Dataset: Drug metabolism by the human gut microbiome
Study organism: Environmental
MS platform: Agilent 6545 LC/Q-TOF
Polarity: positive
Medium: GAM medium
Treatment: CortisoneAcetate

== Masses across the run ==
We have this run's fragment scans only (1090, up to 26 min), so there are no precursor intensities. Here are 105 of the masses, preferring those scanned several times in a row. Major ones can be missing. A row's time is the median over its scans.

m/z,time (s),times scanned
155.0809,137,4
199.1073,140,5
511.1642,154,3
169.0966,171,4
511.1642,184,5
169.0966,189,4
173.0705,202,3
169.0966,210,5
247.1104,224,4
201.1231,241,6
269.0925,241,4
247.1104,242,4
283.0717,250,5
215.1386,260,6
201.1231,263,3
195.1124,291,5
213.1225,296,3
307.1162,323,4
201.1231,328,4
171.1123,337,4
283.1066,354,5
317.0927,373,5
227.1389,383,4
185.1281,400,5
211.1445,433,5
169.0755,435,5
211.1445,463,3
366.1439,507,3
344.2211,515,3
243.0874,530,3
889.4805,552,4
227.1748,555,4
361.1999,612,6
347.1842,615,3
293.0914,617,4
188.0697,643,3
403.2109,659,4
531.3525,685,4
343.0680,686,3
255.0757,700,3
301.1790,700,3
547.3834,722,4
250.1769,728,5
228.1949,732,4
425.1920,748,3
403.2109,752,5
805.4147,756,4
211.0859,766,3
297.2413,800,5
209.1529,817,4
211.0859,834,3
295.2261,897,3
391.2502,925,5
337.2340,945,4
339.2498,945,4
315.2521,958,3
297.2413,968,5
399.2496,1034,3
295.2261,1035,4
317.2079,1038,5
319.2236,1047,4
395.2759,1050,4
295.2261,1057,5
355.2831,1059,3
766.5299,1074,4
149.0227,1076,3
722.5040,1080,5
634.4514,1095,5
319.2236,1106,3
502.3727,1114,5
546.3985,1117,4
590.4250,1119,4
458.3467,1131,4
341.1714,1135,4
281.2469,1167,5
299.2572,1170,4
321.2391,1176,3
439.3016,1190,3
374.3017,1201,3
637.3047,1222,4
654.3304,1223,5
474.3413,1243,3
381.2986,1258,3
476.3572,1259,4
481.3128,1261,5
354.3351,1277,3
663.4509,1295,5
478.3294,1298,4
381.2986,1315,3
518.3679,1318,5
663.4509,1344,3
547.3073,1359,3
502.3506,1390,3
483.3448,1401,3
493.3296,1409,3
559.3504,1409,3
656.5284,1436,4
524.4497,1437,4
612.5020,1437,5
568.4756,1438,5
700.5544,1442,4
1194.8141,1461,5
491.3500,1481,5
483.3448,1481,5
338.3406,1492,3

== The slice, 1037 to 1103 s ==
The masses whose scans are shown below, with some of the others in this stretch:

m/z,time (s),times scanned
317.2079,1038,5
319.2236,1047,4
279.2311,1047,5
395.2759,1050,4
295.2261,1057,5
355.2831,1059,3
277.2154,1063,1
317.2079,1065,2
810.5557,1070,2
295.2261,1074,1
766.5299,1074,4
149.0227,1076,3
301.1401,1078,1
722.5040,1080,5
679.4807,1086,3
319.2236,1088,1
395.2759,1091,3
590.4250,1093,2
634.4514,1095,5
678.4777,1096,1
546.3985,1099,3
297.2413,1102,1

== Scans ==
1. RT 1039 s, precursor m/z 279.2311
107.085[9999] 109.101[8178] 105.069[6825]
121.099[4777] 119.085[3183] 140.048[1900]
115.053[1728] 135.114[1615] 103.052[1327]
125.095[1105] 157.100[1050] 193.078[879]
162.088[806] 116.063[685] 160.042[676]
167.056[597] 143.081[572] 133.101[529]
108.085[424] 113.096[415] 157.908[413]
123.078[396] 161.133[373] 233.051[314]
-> Composition C18H31O2+; not identified further. Estimated probability 1.00.
Annotated peaks:
105.069 = C8H9+
107.085 = C8H11+
109.101 = C8H13+
113.096 = C7H13O+
115.053 = C9H7+
119.085 = C9H11+
125.095 = C8H13O+
133.101 = C10H13+

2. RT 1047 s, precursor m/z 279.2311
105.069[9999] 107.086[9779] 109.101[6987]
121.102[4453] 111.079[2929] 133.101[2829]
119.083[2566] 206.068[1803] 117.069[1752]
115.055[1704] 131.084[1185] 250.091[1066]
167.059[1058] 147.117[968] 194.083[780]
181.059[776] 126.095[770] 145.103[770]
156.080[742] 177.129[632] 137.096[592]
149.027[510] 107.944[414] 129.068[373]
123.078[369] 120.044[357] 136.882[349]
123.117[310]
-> Composition C18H31O2+; not identified further. Estimated probability 1.00.
Annotated peaks:
105.069 = C8H9+
107.086 = C8H11+
109.101 = C8H13+
111.079 = C7H11O+
117.069 = C9H9+
131.084 = C10H11+
133.101 = C10H13+
137.096 = C9H13O+
147.117 = C11H15+

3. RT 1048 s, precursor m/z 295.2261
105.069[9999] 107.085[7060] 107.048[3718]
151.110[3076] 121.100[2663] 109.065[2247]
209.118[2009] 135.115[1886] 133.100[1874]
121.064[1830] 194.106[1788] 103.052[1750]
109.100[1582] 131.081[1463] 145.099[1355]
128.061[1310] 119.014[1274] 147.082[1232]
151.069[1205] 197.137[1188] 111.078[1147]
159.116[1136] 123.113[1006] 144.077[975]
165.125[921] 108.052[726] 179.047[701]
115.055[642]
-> Likely formula C18H30O3 ([M+H]+, ion C18H31O3+). Estimated probability 0.93.
Annotated peaks:
105.069 = C8H9+
107.048 = C7H7O+
107.085 = C8H11+
109.065 = C7H9O+
109.100 = C8H13+
121.064 = C8H9O+
121.100 = C9H13+
128.061 = C10H8+•
133.100 = C10H13+
151.110 = C10H15O+
159.116 = C12H15+

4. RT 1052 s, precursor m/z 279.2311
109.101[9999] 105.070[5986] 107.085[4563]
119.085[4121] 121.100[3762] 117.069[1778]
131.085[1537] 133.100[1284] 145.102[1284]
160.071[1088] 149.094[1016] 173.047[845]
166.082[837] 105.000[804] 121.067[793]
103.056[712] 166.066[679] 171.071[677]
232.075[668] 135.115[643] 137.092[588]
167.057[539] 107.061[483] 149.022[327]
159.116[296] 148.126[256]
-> Composition C18H31O2+; not identified further. Estimated probability 1.00.
Annotated peaks:
105.070 = C8H9+
107.085 = C8H11+
109.101 = C8H13+
117.069 = C9H9+
119.085 = C9H11+
121.100 = C9H13+
131.085 = C10H11+
133.100 = C10H13+
135.115 = C10H15+
149.094 = C10H13O+

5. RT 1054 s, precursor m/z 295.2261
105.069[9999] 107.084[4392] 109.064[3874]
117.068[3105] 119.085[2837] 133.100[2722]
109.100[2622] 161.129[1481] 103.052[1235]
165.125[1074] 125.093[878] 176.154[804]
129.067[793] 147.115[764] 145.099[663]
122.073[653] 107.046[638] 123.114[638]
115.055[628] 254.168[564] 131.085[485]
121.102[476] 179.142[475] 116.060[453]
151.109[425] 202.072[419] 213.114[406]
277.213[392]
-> Likely formula C18H30O3 ([M+H]+, ion C18H31O3+). Estimated probability 0.96.
Annotated peaks:
105.069 = C8H9+
107.084 = C8H11+
109.064 = C7H9O+
109.100 = C8H13+
115.055 = C9H7+
119.085 = C9H11+
131.085 = C10H11+
133.100 = C10H13+
147.115 = C11H15+
179.142 = C12H19O+

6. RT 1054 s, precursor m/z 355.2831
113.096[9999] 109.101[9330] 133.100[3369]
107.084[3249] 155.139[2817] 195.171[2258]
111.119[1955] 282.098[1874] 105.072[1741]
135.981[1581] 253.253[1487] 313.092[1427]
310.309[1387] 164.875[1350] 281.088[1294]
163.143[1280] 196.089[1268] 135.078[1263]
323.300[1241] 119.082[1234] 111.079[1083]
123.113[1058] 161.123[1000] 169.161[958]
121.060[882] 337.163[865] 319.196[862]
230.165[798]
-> Composition C21H39O4+; not identified further. Estimated probability 0.94.
Annotated peaks:
107.084 = C8H11+
109.101 = C8H13+
111.079 = C7H11O+
113.096 = C7H13O+
133.100 = C10H13+

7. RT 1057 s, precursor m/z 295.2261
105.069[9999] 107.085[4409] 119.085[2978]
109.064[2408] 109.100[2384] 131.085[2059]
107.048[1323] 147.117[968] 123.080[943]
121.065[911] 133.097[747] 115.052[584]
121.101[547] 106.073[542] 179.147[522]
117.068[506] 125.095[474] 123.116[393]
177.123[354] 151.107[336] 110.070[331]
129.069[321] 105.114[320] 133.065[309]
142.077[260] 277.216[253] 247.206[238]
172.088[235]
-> Composition C18H31O3+; not identified further. Estimated probability 1.00.
Annotated peaks:
105.069 = C8H9+
107.048 = C7H7O+
107.085 = C8H11+
109.064 = C7H9O+
109.100 = C8H13+
117.068 = C9H9+
119.085 = C9H11+
121.065 = C8H9O+
121.101 = C9H13+
123.080 = C8H11O+
125.095 = C8H13O+
131.085 = C10H11+
147.117 = C11H15+

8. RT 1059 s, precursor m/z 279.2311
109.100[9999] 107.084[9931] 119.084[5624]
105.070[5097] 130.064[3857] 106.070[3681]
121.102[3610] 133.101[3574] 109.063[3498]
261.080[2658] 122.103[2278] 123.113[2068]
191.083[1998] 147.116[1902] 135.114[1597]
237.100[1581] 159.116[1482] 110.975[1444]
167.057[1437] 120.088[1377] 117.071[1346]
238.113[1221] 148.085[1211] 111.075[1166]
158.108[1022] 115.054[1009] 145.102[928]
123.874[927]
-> Composition C18H31O2+; not identified further. Estimated probability 0.97.
Annotated peaks:
105.070 = C8H9+
107.084 = C8H11+
109.063 = C7H9O+
109.100 = C8H13+
115.054 = C9H7+
119.084 = C9H11+
121.102 = C9H13+
133.101 = C10H13+
147.116 = C11H15+

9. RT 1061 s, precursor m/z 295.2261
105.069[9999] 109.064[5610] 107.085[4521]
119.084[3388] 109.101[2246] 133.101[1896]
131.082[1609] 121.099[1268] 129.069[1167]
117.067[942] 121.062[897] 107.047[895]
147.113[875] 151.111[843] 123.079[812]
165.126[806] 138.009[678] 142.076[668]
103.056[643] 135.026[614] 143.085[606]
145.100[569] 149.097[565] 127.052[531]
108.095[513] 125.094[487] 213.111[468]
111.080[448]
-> Likely formula C18H30O3 ([M+H]+, ion C18H31O3+). Estimated probability 0.97.
Annotated peaks:
105.069 = C8H9+
107.085 = C8H11+
109.064 = C7H9O+
109.101 = C8H13+
111.080 = C7H11O+
119.084 = C9H11+
121.099 = C9H13+
129.069 = C10H9+
133.101 = C10H13+
143.085 = C11H11+
145.100 = C11H13+
151.111 = C10H15O+
165.126 = C11H17O+

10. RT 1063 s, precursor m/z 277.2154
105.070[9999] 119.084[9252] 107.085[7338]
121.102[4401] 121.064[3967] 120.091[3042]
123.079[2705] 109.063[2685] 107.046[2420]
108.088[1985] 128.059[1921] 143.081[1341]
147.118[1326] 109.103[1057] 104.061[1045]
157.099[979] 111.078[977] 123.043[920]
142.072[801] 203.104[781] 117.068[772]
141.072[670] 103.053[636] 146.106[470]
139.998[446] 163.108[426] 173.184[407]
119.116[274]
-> Composition C18H29O2+; not identified further. Estimated probability 1.00.
Annotated peaks:
103.053 = C8H7+
104.061 = C8H8+•
105.070 = C8H9+
107.085 = C8H11+
109.063 = C7H9O+
117.068 = C9H9+
119.084 = C9H11+
121.064 = C8H9O+
123.043 = C7H7O2+
123.079 = C8H11O+

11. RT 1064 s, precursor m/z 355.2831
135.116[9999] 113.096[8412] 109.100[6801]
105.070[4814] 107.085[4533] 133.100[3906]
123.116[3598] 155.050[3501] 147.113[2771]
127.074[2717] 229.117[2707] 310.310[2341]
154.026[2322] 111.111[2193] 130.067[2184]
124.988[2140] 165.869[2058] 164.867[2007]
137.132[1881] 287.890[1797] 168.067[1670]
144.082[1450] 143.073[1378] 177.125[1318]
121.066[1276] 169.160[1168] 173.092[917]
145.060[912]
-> Composition C21H39O4+; not identified further. Estimated probability 0.94.
Annotated peaks:
105.070 = C8H9+
107.085 = C8H11+
109.100 = C8H13+
113.096 = C7H13O+
123.116 = C9H15+
127.074 = C7H11O2+
133.100 = C10H13+
135.116 = C10H15+
137.132 = C10H17+
177.125 = C12H17O+

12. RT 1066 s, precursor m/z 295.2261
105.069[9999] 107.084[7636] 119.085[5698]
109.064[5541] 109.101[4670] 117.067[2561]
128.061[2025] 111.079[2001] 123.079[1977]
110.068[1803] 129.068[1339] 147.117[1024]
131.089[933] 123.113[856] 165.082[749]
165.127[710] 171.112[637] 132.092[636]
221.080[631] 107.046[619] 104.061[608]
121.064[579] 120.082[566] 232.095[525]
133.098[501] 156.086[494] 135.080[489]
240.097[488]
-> Likely formula C18H30O3 ([M+H]+, ion C18H31O3+). Estimated probability 0.95.
Annotated peaks:
105.069 = C8H9+
107.084 = C8H11+
109.064 = C7H9O+
109.101 = C8H13+
111.079 = C7H11O+
119.085 = C9H11+
121.064 = C8H9O+
123.079 = C8H11O+
128.061 = C10H8+•
135.080 = C9H11O+
147.117 = C11H15+
165.127 = C11H17O+

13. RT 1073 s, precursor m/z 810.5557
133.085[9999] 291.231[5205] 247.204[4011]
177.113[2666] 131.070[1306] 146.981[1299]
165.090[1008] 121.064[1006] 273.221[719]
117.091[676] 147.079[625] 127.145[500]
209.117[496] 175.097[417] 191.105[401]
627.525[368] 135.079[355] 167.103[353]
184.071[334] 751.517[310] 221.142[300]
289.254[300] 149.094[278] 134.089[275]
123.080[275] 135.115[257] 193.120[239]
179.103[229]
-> Composition C41H80NO14+; not identified further. Estimated probability 0.95.
Annotated peaks:
117.091 = C6H13O2+
121.064 = C8H9O+
131.070 = C6H11O3+
133.085 = C6H13O3+
147.079 = C10H11O+
165.090 = C10H13O2+
175.097 = C8H15O4+
177.113 = C11H15NO+•
191.105 = C12H15O2+
209.117 = C12H17O3+
247.204 = C17H27O+
273.221 = C19H29O+
291.231 = C19H31O2+

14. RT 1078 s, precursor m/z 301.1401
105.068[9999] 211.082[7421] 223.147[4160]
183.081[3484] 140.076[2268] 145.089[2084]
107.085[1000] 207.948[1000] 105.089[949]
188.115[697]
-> Fragments with one fitting formula: 107.085 C8H11+, 105.089 C5H13O2+.

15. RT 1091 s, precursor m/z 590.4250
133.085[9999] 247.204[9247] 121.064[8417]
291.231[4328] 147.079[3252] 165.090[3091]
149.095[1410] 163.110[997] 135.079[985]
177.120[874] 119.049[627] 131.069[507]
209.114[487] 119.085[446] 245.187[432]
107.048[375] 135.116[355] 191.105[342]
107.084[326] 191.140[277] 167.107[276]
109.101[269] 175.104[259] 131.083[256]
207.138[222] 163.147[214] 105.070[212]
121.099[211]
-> Tentatively CCCCCCCCCc1ccc(OCCOCCOCCOCCOCCOCCOCCOCCO)cc1 or a related isomer (C31H56O9, [M+NH4]+). Estimated probability 0.52.
Chance of each structure for C31H56O9 [M+NH4]+:
CCCCCCCCCc1ccc(OCCOCCOCCOCCOCCOCCOCCOCCO)cc1: 32%
CCCCCCC(C)(C)c1ccc(OCCOCCOCCOCCOCCOCCOCCOCCO)cc1: 6%
CCC(C)CCC(CC)c1ccc(OCCOCCOCCOCCOCCOCCOCCOCCO)cc1: 4%
CCCCC(CCCC)c1ccc(OCCOCCOCCOCCOCCOCCOCCOCCO)cc1: 4%
CCCCCC(C)(CC)c1ccc(OCCOCCOCCOCCOCCOCCOCCOCCO)cc1: 3%
something else: 51%
Annotated peaks:
119.049 = C8H7O+
119.085 = C9H11+
121.064 = C8H9O+
131.069 = C6H11O3+
135.079 = C9H11O+
147.079 = C10H11O+
149.095 = C10H13O+
163.110 = C11H15O+
165.090 = C10H13O2+
245.187 = C17H25O+
247.204 = C17H27O+
291.231 = C19H31O2+

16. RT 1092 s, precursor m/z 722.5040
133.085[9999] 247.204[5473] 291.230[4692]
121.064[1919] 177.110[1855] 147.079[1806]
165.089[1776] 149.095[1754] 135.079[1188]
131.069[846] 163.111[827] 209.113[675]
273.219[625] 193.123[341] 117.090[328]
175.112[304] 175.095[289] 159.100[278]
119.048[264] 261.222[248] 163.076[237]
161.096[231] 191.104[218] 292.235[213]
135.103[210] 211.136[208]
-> Tentatively CCCCCCCCCc1ccc(OCCOCCOCCOCCOCCOCCOCCOCCOCCOCCOCCO)cc1 or a related isomer (C37H68O12, [M+NH4]+). Estimated probability 0.53.
Chance of each structure for C37H68O12 [M+NH4]+:
CCCCCCCCCc1ccc(OCCOCCOCCOCCOCCOCCOCCOCCOCCOCCOCCO)cc1: 39%
CCCCCCC(C)(C)c1ccc(OCCOCCOCCOCCOCCOCCOCCOCCOCCOCCOCCO)cc1: 5%
CCC(C)CCC(CC)c1ccc(OCCOCCOCCOCCOCCOCCOCCOCCOCCOCCOCCO)cc1: 5%
CCCCCC(C)(CC)c1ccc(OCCOCCOCCOCCOCCOCCOCCOCCOCCOCCOCCO)cc1: 4%
something else: 47%
Annotated peaks:
121.064 = C8H9O+
131.069 = C6H11O3+
133.085 = C6H13O3+
135.079 = C9H11O+
147.079 = C10H11O+
149.095 = C10H13O+
163.111 = C11H15O+
165.089 = C10H13O2+
177.110 = C8H17O4+
247.204 = C17H27O+
273.219 = C19H29O+
291.230 = C19H31O2+

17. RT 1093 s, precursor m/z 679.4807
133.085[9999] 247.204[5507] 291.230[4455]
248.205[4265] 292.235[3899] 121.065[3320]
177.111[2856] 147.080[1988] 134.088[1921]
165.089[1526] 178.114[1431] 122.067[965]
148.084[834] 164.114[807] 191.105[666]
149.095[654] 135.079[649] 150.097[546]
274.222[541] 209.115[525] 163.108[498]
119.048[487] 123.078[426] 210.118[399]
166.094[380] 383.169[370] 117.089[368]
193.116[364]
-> Tentatively CCCCCCCCCc1ccc(OCCOCCOCCOCCOCCOCCOCCOCCOCCOCCO)cc1 or a related isomer (C35H64O11, [M+NH4]+). What was isolated is the M+1 isotope of that ion. Estimated probability 0.51.

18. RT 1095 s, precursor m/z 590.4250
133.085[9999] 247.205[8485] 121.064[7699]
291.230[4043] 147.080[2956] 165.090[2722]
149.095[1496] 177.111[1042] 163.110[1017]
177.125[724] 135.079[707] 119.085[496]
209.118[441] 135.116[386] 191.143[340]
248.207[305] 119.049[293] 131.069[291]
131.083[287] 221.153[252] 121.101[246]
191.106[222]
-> Tentatively CCCCCCCCCc1ccc(OCCOCCOCCOCCOCCOCCOCCOCCO)cc1 or a related isomer (C31H56O9, [M+NH4]+). Estimated probability 0.52.
Chance of each structure for C31H56O9 [M+NH4]+:
CCCCCCCCCc1ccc(OCCOCCOCCOCCOCCOCCOCCOCCO)cc1: 32%
CCCCCCC(C)(C)c1ccc(OCCOCCOCCOCCOCCOCCOCCOCCO)cc1: 6%
CCC(C)CCC(CC)c1ccc(OCCOCCOCCOCCOCCOCCOCCOCCO)cc1: 4%
CCCCC(CCCC)c1ccc(OCCOCCOCCOCCOCCOCCOCCOCCO)cc1: 4%
CCCCCC(C)(CC)c1ccc(OCCOCCOCCOCCOCCOCCOCCOCCO)cc1: 3%
something else: 51%
Annotated peaks:
119.085 = C9H11+
121.064 = C8H9O+
135.079 = C9H11O+
147.080 = C10H11O+
149.095 = C10H13O+
163.110 = C11H15O+
165.090 = C10H13O2+
177.125 = C12H17O+
209.118 = C12H17O3+
247.205 = C17H27O+
291.230 = C19H31O2+

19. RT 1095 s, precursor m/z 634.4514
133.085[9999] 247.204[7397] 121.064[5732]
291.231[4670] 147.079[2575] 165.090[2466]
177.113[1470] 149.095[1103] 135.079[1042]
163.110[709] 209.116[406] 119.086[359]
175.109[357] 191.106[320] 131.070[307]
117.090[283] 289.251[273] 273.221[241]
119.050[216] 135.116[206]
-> Tentatively Nonoxynol-9, CCCCCCCCCc1ccc(OCCOCCOCCOCCOCCOCCOCCOCCOCCO)cc1 (C33H60O10, [M+NH4]+). Estimated probability 0.51.
Chance of each structure for C33H60O10 [M+NH4]+:
Nonoxynol-9, CCCCCCCCCc1ccc(OCCOCCOCCOCCOCCOCCOCCOCCOCCO)cc1: 51%
CCC(C)CCC(CC)c1ccc(OCCOCCOCCOCCOCCOCCOCCOCCOCCO)cc1: 7%
CCC(C)CC(C)(CC)c1ccc(OCCOCCOCCOCCOCCOCCOCCOCCOCCO)cc1: 6%
CCCCCCC(C)(C)c1ccc(OCCOCCOCCOCCOCCOCCOCCOCCOCCO)cc1: 5%
something else: 31%
Annotated peaks:
121.064 = C8H9O+
133.085 = C6H13O3+
135.079 = C9H11O+
147.079 = C10H11O+
149.095 = C10H13O+
163.110 = C11H15O+
165.090 = C10H13O2+
177.113 = C11H15NO+•
209.116 = C12H17O3+
247.204 = C17H27O+
291.231 = C19H31O2+

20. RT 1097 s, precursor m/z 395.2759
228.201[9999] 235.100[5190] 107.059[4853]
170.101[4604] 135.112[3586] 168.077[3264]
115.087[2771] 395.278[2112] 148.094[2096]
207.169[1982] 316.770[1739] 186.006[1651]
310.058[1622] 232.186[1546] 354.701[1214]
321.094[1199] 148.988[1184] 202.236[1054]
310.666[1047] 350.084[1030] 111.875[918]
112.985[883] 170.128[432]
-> Fragments with one fitting formula: 135.112 C5H15N2O2+, 115.087 C5H11N2O+.

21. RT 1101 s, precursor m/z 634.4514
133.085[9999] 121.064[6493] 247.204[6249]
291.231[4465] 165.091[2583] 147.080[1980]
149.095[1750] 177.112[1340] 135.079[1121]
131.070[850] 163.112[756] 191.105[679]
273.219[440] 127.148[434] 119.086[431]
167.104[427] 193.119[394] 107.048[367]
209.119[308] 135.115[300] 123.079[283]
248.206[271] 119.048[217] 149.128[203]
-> Tentatively Nonoxynol-9, CCCCCCCCCc1ccc(OCCOCCOCCOCCOCCOCCOCCOCCOCCO)cc1 (C33H60O10, [M+NH4]+). Estimated probability 0.51.
Chance of each structure for C33H60O10 [M+NH4]+:
Nonoxynol-9, CCCCCCCCCc1ccc(OCCOCCOCCOCCOCCOCCOCCOCCOCCO)cc1: 51%
CCC(C)CCC(CC)c1ccc(OCCOCCOCCOCCOCCOCCOCCOCCOCCO)cc1: 7%
CCC(C)CC(C)(CC)c1ccc(OCCOCCOCCOCCOCCOCCOCCOCCOCCO)cc1: 6%
CCCCCCC(C)(C)c1ccc(OCCOCCOCCOCCOCCOCCOCCOCCOCCO)cc1: 5%
something else: 31%
Annotated peaks:
119.086 = C9H11+
121.064 = C8H9O+
127.148 = C9H19+
131.070 = C6H11O3+
133.085 = C6H13O3+
135.079 = C9H11O+
147.080 = C10H11O+
149.095 = C10H13O+
165.091 = C10H13O2+
177.112 = C8H17O4+
191.105 = C12H15O2+
247.204 = C17H27O+
273.219 = C19H29O+
291.231 = C19H31O2+

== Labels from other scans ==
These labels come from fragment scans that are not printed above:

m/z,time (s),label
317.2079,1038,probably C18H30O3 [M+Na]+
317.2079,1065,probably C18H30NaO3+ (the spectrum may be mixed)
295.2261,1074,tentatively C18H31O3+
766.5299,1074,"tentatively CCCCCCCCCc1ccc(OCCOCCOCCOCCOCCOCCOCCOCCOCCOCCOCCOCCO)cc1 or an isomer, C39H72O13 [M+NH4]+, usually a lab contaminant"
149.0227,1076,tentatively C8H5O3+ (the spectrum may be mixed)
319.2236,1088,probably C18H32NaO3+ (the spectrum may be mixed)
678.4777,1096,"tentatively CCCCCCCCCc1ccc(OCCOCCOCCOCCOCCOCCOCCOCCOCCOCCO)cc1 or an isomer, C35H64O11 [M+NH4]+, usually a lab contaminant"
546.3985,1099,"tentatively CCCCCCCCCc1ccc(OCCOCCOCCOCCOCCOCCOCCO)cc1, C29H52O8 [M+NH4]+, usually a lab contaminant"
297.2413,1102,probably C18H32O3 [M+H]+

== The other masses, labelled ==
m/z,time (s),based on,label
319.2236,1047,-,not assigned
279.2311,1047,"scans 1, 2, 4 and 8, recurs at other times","C18H31O2+ (perhaps background, or a peak's tail)"
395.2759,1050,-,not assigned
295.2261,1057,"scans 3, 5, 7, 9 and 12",probably C18H30O3 [M+H]+
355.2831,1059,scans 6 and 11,C21H39O4+
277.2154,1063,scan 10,C18H29O2+
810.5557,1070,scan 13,"C41H80NO14+, in a PEG-type series, so probably a contaminant"
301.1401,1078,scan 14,not assigned
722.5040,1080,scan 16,"tentatively CCCCCCCCCc1ccc(OCCOCCOCCOCCOCCOCCOCCOCCOCCOCCOCCO)cc1 or an isomer, C37H68O12 [M+NH4]+, usually a lab contaminant"
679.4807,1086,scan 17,perhaps an isotope peak of C35H68NO11+
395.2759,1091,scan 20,not assigned
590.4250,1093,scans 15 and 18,"tentatively CCCCCCCCCc1ccc(OCCOCCOCCOCCOCCOCCOCCOCCO)cc1 or an isomer, C31H56O9 [M+NH4]+, usually a lab contaminant"
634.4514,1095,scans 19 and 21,"tentatively Nonoxynol-9, C33H60O10 [M+NH4]+, usually a lab contaminant"